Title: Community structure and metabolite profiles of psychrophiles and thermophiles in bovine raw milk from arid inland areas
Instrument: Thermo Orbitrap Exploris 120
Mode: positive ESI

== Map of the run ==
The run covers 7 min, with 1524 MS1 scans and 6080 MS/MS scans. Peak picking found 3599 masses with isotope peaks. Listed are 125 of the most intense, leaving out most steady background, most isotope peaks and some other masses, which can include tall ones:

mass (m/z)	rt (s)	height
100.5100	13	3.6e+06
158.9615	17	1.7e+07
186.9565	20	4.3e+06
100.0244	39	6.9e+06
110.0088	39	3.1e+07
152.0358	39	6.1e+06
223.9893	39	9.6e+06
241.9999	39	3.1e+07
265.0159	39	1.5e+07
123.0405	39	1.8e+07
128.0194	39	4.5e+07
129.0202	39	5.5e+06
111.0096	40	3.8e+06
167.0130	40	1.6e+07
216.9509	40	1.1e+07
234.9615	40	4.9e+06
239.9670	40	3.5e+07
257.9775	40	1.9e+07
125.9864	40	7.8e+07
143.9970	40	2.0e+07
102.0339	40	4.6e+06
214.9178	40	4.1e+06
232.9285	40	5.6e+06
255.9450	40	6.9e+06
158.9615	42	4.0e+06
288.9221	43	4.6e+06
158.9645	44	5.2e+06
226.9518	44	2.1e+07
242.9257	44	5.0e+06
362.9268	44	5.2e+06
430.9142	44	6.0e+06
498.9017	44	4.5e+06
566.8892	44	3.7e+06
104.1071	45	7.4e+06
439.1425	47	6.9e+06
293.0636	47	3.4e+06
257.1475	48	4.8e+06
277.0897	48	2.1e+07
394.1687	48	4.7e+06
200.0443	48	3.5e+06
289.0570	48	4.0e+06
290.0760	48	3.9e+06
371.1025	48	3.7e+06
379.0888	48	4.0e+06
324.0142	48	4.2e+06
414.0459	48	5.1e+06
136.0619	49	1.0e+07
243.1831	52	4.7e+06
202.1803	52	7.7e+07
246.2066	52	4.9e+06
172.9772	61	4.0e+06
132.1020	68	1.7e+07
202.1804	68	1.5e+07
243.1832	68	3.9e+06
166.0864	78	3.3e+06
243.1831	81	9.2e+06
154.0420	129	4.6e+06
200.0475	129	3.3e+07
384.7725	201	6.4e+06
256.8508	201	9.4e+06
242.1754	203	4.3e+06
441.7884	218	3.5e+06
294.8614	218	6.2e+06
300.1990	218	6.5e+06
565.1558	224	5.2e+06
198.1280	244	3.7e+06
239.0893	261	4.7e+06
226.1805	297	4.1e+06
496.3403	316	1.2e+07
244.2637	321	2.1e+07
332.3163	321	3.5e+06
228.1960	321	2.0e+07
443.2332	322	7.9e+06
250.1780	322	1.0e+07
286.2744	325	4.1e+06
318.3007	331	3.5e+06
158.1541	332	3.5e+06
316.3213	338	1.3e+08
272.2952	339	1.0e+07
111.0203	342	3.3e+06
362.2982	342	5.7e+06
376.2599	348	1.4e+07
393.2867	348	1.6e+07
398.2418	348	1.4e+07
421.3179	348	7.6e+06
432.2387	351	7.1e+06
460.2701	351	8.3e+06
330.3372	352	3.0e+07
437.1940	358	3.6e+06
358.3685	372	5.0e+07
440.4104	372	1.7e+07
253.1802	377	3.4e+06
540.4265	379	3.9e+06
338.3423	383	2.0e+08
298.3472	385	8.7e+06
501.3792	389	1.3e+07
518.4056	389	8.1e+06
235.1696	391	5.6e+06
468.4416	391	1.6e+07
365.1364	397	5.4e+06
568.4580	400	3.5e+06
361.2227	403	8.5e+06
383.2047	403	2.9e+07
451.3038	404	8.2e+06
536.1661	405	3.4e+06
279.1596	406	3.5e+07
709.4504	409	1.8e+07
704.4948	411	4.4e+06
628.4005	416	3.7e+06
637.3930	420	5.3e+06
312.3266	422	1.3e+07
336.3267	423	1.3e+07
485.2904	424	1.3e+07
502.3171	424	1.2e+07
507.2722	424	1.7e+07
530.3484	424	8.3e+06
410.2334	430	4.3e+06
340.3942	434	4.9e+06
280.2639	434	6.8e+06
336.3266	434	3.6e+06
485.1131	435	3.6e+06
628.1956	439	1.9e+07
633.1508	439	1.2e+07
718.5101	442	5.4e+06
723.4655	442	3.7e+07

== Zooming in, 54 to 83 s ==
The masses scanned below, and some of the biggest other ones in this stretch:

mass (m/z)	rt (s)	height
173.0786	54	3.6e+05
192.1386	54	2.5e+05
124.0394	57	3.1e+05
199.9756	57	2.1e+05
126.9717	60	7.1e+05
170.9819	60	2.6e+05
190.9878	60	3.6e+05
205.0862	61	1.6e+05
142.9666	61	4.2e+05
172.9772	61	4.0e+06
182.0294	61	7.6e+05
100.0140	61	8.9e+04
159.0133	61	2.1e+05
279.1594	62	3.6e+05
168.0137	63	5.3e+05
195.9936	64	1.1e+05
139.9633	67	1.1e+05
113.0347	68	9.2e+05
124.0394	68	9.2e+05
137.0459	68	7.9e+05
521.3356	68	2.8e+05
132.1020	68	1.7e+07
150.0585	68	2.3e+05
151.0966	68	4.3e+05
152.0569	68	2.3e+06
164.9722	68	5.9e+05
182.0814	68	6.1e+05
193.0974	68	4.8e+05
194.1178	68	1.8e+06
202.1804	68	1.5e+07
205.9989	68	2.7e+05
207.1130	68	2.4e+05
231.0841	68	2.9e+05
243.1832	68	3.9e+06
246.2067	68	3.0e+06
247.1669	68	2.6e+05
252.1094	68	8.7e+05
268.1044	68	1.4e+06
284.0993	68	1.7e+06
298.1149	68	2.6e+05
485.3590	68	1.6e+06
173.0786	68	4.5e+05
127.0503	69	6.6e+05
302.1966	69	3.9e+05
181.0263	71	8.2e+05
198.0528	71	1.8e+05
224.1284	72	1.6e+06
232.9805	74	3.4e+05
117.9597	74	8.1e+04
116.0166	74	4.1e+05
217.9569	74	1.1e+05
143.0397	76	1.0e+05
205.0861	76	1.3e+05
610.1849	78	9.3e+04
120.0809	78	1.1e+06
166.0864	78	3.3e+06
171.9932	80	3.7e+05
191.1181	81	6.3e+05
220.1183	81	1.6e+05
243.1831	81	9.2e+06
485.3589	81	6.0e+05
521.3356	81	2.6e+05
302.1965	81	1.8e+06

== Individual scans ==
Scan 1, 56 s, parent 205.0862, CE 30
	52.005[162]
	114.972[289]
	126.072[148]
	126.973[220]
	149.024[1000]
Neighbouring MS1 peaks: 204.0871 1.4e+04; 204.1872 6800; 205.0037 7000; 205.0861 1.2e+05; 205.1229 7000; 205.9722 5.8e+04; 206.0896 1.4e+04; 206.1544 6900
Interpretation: The ion is C12H13O3+.
Peaks: 149.024 C8H5O3+

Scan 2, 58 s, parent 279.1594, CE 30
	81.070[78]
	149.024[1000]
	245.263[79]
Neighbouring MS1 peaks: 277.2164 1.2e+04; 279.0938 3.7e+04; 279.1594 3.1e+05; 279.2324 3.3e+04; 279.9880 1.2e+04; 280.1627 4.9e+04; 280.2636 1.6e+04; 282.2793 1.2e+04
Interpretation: The ion is C16H23O4+.
Peaks: 149.024 C8H5O3+ | 81.070 C6H9+
Chance of each structure for C16H22O4 [M+H]+: Dibutyl phthalate, CCCCOC(=O)c1ccccc1C(=O)OCCCC (0.15) | Diisobutyl phthalate, CC(C)COC(=O)c1ccccc1C(=O)OCC(C)C (0.04) | Octyl hydrogen phthalate, CCCCCCCCOC(=O)c1ccccc1C(=O)O (0.04) | something else (0.77)

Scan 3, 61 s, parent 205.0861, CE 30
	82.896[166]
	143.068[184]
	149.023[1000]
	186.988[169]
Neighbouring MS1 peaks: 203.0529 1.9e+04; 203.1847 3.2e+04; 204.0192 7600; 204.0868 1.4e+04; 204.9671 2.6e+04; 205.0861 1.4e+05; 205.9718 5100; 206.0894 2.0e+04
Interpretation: The ion is C12H13O3+.
Peaks: 149.023 C8H5O3+
Chance of each structure for C12H14O4 [M+H-H2O]+: Monobutyl phthalate, CCCCOC(=O)c1ccccc1C(=O)O (0.11) | something else (0.89)

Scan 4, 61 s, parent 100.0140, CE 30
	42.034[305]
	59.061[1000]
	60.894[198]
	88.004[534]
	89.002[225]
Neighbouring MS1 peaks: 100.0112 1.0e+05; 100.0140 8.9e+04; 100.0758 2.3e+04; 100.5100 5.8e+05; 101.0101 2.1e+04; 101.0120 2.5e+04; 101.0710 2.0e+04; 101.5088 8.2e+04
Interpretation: No annotation. The spectrum may be mixed.

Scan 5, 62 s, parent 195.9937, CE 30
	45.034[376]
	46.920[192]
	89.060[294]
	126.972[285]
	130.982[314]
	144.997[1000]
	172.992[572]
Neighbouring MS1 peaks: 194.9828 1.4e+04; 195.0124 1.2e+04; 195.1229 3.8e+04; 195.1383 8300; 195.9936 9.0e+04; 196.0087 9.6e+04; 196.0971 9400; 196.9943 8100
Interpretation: Reads as inorganic or metal-containing ion. A better scan would help confirm this. The spectrum may be mixed.

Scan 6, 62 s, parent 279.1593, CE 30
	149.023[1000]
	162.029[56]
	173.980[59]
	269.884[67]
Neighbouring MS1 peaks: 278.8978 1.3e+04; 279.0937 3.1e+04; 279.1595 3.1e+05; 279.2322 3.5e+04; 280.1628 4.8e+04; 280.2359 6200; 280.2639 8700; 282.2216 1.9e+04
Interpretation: The ion is C16H23O4+. Likely class: Benzene and substituted derivatives.
Peaks: 149.023 C8H5O3+

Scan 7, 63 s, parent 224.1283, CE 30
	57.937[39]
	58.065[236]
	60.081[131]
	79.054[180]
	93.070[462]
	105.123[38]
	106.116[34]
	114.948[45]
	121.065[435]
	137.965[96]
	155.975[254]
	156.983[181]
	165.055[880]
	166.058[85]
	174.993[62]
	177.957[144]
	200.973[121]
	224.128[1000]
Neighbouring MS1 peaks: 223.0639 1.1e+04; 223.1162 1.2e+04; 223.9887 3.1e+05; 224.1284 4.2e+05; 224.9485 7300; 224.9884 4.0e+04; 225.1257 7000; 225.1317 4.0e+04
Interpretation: The ion is C12H18NO3+.
Peaks: 224.128 precursor | 165.055 C9H9O3+ | 121.065 C8H9O+ | 93.070 C7H9+ | 79.054 C6H7+ | 60.081 C3H10N+ | 58.065 C3H8N+

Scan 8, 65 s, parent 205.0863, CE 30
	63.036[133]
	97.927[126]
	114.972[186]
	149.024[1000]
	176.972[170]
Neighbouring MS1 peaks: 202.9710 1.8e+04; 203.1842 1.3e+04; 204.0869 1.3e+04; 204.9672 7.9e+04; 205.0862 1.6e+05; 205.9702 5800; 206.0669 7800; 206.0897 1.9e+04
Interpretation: The ion is C12H13O3+.
Peaks: 149.024 C8H5O3+

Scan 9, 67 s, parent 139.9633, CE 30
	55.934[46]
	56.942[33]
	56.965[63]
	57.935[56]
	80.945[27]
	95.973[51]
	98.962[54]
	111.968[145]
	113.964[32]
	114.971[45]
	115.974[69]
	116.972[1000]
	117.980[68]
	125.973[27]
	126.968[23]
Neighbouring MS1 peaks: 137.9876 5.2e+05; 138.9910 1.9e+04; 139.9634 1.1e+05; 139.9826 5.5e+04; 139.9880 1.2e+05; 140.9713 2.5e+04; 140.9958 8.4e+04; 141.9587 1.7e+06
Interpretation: Reads as inorganic or metal-containing ion. The spectrum may be mixed.

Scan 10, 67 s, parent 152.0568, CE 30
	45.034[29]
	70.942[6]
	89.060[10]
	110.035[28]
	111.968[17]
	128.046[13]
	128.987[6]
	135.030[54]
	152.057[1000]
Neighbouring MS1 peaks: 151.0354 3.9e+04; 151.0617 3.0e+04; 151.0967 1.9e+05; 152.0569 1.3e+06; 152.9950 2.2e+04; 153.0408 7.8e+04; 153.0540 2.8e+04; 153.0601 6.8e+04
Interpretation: The ion is C5H6N5O+.
Peaks: 152.057 precursor | 135.030 C5H3N4O+ | 110.035 C4H4N3O+

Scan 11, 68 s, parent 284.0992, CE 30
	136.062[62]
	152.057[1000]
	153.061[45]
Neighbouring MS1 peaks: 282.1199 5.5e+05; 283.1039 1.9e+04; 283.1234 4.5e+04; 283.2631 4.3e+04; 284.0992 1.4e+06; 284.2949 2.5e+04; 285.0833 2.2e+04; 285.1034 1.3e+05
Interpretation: Ion C10H14N5O5+, likely [M+H]+ of C10H13N5O5; structure open.
Peaks: 152.057 C5H6N5O+ | 136.062 C5H6N5+
Chance of each structure for C10H13N5O5 [M+H]+: Guanosine, Nc1nc2c(ncn2C2OC(CO)C(O)C2O)c(=O)[nH]1 (0.13) | Nc1c2ncn(C3OC(CO)C(O)C3O)c2nc[n+]1[O-] (0.05) | something else (0.82)

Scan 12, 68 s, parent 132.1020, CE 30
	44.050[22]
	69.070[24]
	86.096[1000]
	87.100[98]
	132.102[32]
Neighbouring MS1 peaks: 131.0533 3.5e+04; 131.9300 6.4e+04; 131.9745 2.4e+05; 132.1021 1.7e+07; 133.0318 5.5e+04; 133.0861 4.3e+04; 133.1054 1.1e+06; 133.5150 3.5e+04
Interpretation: Ion C6H14NO2+, likely [M+H]+ of C6H13NO2; structure open.
Peaks: 132.102 precursor | 86.096 C5H12N+
Chance of each structure for C6H13NO2 [M+H]+: Leucine, CC(C)CC(N)C(=O)O (0.28) | Isoleucine, CCC(C)C(N)C(=O)O (0.08) | something else (0.64)

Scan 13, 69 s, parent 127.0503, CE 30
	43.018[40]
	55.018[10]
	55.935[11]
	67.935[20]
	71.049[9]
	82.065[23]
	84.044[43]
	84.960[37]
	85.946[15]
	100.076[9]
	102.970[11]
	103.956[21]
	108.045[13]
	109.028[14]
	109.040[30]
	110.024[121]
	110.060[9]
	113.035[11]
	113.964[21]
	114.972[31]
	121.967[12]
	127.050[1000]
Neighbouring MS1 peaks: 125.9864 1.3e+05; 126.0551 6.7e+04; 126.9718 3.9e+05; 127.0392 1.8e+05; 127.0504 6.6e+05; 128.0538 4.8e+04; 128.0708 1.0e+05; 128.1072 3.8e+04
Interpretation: The ion is C5H7N2O2+.
Peaks: 127.050 precursor | 113.035 C4H5N2O2+ | 110.024 C5H4NO2+ | 109.040 C5H5N2O+ | 84.044 C4H6NO+ | 71.049 C4H7O+ | 55.018 C3H3O+ | 43.018 C2H3O+
Chance of each structure for C5H6N2O2 [M+H]+: 6-methyl-1H-pyrimidine-2,4-dione, Cc1cc(=O)[nH]c(=O)[nH]1 (0.25) | Thymine, Cc1cnc(O)nc1O (0.08) | something else (0.67)

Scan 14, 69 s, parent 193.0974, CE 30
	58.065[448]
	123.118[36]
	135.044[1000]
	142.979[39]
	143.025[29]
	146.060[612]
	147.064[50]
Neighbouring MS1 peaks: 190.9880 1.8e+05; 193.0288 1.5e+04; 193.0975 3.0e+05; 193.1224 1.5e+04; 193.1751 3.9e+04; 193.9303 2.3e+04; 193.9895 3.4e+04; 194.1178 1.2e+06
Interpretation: Best ion formula, uncertain: C10H13N2O2+.
Peaks: 146.060 C9H8NO+ | 135.044 C8H7O2+ | 58.065 C3H8N+

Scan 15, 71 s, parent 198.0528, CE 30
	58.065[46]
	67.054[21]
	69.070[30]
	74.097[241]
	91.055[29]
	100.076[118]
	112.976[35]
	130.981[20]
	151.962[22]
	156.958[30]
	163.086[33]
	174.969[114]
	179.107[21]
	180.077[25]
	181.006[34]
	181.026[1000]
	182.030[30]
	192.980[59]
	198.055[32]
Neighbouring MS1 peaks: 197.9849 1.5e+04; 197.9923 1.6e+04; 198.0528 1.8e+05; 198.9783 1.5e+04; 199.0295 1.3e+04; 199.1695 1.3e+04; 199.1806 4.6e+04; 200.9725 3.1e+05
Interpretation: The ion is C5H13NO5P+.
Peaks: 198.055 precursor | 181.026 C5H10O5P+ | 100.076 C5H10NO+ | 74.097 C4H12N+ | 58.065 C3H8N+

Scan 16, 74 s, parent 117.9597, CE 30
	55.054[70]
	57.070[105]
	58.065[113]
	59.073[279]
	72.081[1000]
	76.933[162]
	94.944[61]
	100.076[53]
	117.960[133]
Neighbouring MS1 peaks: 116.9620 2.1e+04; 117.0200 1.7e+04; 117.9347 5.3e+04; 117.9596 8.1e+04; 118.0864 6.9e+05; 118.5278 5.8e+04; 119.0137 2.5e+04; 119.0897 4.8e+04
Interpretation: Unknown. The spectrum may be mixed.

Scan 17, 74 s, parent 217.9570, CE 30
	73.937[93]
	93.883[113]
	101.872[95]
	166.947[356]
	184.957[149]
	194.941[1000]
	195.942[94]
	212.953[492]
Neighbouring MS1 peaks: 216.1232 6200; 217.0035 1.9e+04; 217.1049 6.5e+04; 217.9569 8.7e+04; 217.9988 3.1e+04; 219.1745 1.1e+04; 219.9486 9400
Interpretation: Reads as inorganic or metal-containing ion.

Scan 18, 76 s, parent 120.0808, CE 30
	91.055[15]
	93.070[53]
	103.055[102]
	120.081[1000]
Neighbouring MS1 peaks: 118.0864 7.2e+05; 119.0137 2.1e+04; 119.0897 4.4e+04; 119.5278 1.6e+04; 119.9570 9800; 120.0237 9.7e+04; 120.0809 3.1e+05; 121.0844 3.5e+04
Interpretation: The ion is C8H10N+. Possibly formed in the source.
Peaks: 120.081 precursor | 103.055 C8H7+ | 93.070 C7H9+ | 91.055 C7H7+

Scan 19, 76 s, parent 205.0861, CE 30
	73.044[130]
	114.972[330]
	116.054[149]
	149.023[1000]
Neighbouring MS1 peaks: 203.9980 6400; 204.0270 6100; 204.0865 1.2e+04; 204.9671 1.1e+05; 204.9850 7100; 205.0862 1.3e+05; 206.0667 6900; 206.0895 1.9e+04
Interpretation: The ion is C12H13O3+.
Peaks: 149.023 C8H5O3+
Chance of each structure for C12H14O4 [M+H-H2O]+: Monobutyl phthalate, CCCCOC(=O)c1ccccc1C(=O)O (0.11) | something else (0.89)

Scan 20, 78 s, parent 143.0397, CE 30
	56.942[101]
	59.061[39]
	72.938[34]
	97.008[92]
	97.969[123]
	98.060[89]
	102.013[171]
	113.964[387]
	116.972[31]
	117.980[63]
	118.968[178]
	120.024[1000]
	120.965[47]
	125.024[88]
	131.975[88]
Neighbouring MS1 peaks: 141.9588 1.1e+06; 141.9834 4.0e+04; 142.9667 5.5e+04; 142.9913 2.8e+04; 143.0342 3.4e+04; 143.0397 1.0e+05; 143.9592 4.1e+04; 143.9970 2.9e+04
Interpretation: Low-mass fragments fit 98.060 C5H8NO+. The spectrum may be mixed.

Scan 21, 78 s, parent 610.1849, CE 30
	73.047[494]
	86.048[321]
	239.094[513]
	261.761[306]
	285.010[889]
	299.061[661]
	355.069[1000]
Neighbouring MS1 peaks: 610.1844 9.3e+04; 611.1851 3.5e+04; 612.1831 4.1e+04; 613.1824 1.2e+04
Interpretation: Reads as siloxane background ion.

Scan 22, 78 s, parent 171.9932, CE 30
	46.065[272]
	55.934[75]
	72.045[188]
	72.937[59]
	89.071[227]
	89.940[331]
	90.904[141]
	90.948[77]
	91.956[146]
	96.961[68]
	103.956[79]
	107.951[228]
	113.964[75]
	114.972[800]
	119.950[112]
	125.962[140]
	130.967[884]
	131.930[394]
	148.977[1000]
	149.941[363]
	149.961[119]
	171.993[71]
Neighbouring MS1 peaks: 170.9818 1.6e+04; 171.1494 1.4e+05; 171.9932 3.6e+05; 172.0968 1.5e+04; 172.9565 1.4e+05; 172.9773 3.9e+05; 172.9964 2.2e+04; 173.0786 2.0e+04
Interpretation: Reads as inorganic or metal-containing ion.

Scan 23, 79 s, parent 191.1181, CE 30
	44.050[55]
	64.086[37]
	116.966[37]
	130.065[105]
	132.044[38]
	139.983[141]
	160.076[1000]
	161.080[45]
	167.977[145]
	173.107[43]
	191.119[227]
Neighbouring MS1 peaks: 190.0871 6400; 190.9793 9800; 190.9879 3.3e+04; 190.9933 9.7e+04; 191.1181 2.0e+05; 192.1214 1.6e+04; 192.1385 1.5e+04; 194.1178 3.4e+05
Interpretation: Ion C11H15N2O+, likely [M+H]+ of C11H14N2O; structure open.
Peaks: 191.119 precursor | 173.107 C11H13N2+ | 160.076 C10H10NO+ | 130.065 C9H8N+ | 44.050 C2H6N+
Chance of each structure for C11H14N2O [M+H]+: N-Methylserotonin, CNCCc1c[nH]c2ccc(O)cc12 (0.16) | 3-(1,3-benzoxazol-2-yl)-N-methylpropan-1-amine, CNCCCc1nc2ccccc2o1 (0.08) | 2-HO-NMT, CNCCC1C(=O)Nc2ccccc21 (0.08) | something else (0.68)

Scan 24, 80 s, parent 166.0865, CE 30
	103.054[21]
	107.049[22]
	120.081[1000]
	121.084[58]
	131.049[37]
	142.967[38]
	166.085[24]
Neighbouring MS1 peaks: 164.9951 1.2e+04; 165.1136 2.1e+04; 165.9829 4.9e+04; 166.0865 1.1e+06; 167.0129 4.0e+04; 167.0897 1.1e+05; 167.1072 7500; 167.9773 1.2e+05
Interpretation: The ion is C9H12NO2+.
Peaks: 166.085 precursor | 120.081 C8H10N+

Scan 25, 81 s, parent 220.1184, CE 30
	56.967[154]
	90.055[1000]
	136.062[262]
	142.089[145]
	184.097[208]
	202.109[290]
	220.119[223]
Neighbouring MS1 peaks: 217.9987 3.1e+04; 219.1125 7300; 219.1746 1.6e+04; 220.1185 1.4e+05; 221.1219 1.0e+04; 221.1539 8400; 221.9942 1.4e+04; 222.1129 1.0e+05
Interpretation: Likely pantothenic acid, CC(C)(CO)C(O)C(=O)NCCC(=O)O (C9H17NO5, [M+H]+). A better scan would help confirm this.
Peaks: 220.119 precursor | 184.097 C9H14NO3+ | 90.055 C3H8NO2+
Chance of each structure for C9H17NO5 [M+H]+: pantothenic acid, CC(C)(CO)C(O)C(=O)NCCC(=O)O (0.81) | something else (0.19)

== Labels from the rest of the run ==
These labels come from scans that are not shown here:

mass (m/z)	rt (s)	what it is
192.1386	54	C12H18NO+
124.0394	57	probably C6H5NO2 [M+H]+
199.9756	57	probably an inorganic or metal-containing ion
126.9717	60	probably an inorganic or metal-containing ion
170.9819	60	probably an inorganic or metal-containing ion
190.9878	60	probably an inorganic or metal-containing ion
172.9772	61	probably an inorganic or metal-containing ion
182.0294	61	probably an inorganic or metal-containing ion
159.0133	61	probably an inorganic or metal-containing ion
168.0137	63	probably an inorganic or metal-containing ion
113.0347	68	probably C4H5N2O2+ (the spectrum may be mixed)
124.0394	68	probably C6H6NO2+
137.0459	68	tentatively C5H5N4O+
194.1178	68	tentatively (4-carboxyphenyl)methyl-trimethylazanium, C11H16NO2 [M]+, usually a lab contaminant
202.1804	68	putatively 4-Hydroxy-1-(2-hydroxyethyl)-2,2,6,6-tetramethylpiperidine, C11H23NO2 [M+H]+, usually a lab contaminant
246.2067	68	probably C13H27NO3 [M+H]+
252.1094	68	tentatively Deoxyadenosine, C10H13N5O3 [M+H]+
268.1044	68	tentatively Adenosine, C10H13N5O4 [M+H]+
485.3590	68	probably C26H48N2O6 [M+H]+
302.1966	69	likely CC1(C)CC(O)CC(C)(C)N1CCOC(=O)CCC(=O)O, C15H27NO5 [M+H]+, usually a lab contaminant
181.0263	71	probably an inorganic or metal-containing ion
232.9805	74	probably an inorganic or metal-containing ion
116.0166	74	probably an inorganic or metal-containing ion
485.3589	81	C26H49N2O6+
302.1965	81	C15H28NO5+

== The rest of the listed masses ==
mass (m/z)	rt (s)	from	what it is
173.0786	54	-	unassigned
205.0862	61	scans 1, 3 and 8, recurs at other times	C12H13O3+ (perhaps background, or a peak's tail)
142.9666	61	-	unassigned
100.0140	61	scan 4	unassigned
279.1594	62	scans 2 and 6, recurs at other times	C16H23O4+ (perhaps background, or a peak's tail)
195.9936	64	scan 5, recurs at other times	probably an inorganic or metal-containing ion (perhaps background, or a peak's tail)
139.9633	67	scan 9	probably an inorganic or metal-containing ion
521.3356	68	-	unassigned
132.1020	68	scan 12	probably C6H13NO2 [M+H]+
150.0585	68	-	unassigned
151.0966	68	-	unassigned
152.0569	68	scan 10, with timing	C5H6N5O+, probably an in-source fragment of the molecule that gives 284.0993 (C10H13N5O5)
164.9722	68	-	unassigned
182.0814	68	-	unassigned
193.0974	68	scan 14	tentatively C10H13N2O2+
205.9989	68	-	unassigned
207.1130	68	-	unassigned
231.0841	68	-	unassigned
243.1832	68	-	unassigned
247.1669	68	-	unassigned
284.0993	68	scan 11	probably C10H13N5O5 [M+H]+
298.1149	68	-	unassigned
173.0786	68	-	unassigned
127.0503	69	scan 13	C5H7N2O2+
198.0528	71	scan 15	C5H13NO5P+
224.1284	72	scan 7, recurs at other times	C12H18NO3+ (perhaps background, or a peak's tail)
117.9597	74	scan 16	unassigned
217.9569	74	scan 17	probably an inorganic or metal-containing ion
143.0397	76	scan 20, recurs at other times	unassigned (perhaps background, or a peak's tail)
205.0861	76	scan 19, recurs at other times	C12H13O3+ (perhaps background, or a peak's tail)
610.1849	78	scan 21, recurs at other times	probably a siloxane background ion (perhaps background, or a peak's tail)
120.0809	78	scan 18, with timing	C8H10N+, probably an in-source fragment of the molecule that gives 166.0864 (C9H12NO2+)
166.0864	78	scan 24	C9H12NO2+
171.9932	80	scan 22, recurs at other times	probably an inorganic or metal-containing ion (perhaps background, or a peak's tail)
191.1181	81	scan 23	probably C11H14N2O [M+H]+
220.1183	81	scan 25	likely pantothenic acid, C9H17NO5 [M+H]+
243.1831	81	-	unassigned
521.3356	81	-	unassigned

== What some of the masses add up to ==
- At 68 s, 2 masses probably come from one molecule, C10H13N5O5: 284.0993 [M+H]+ and 152.0569 fragment.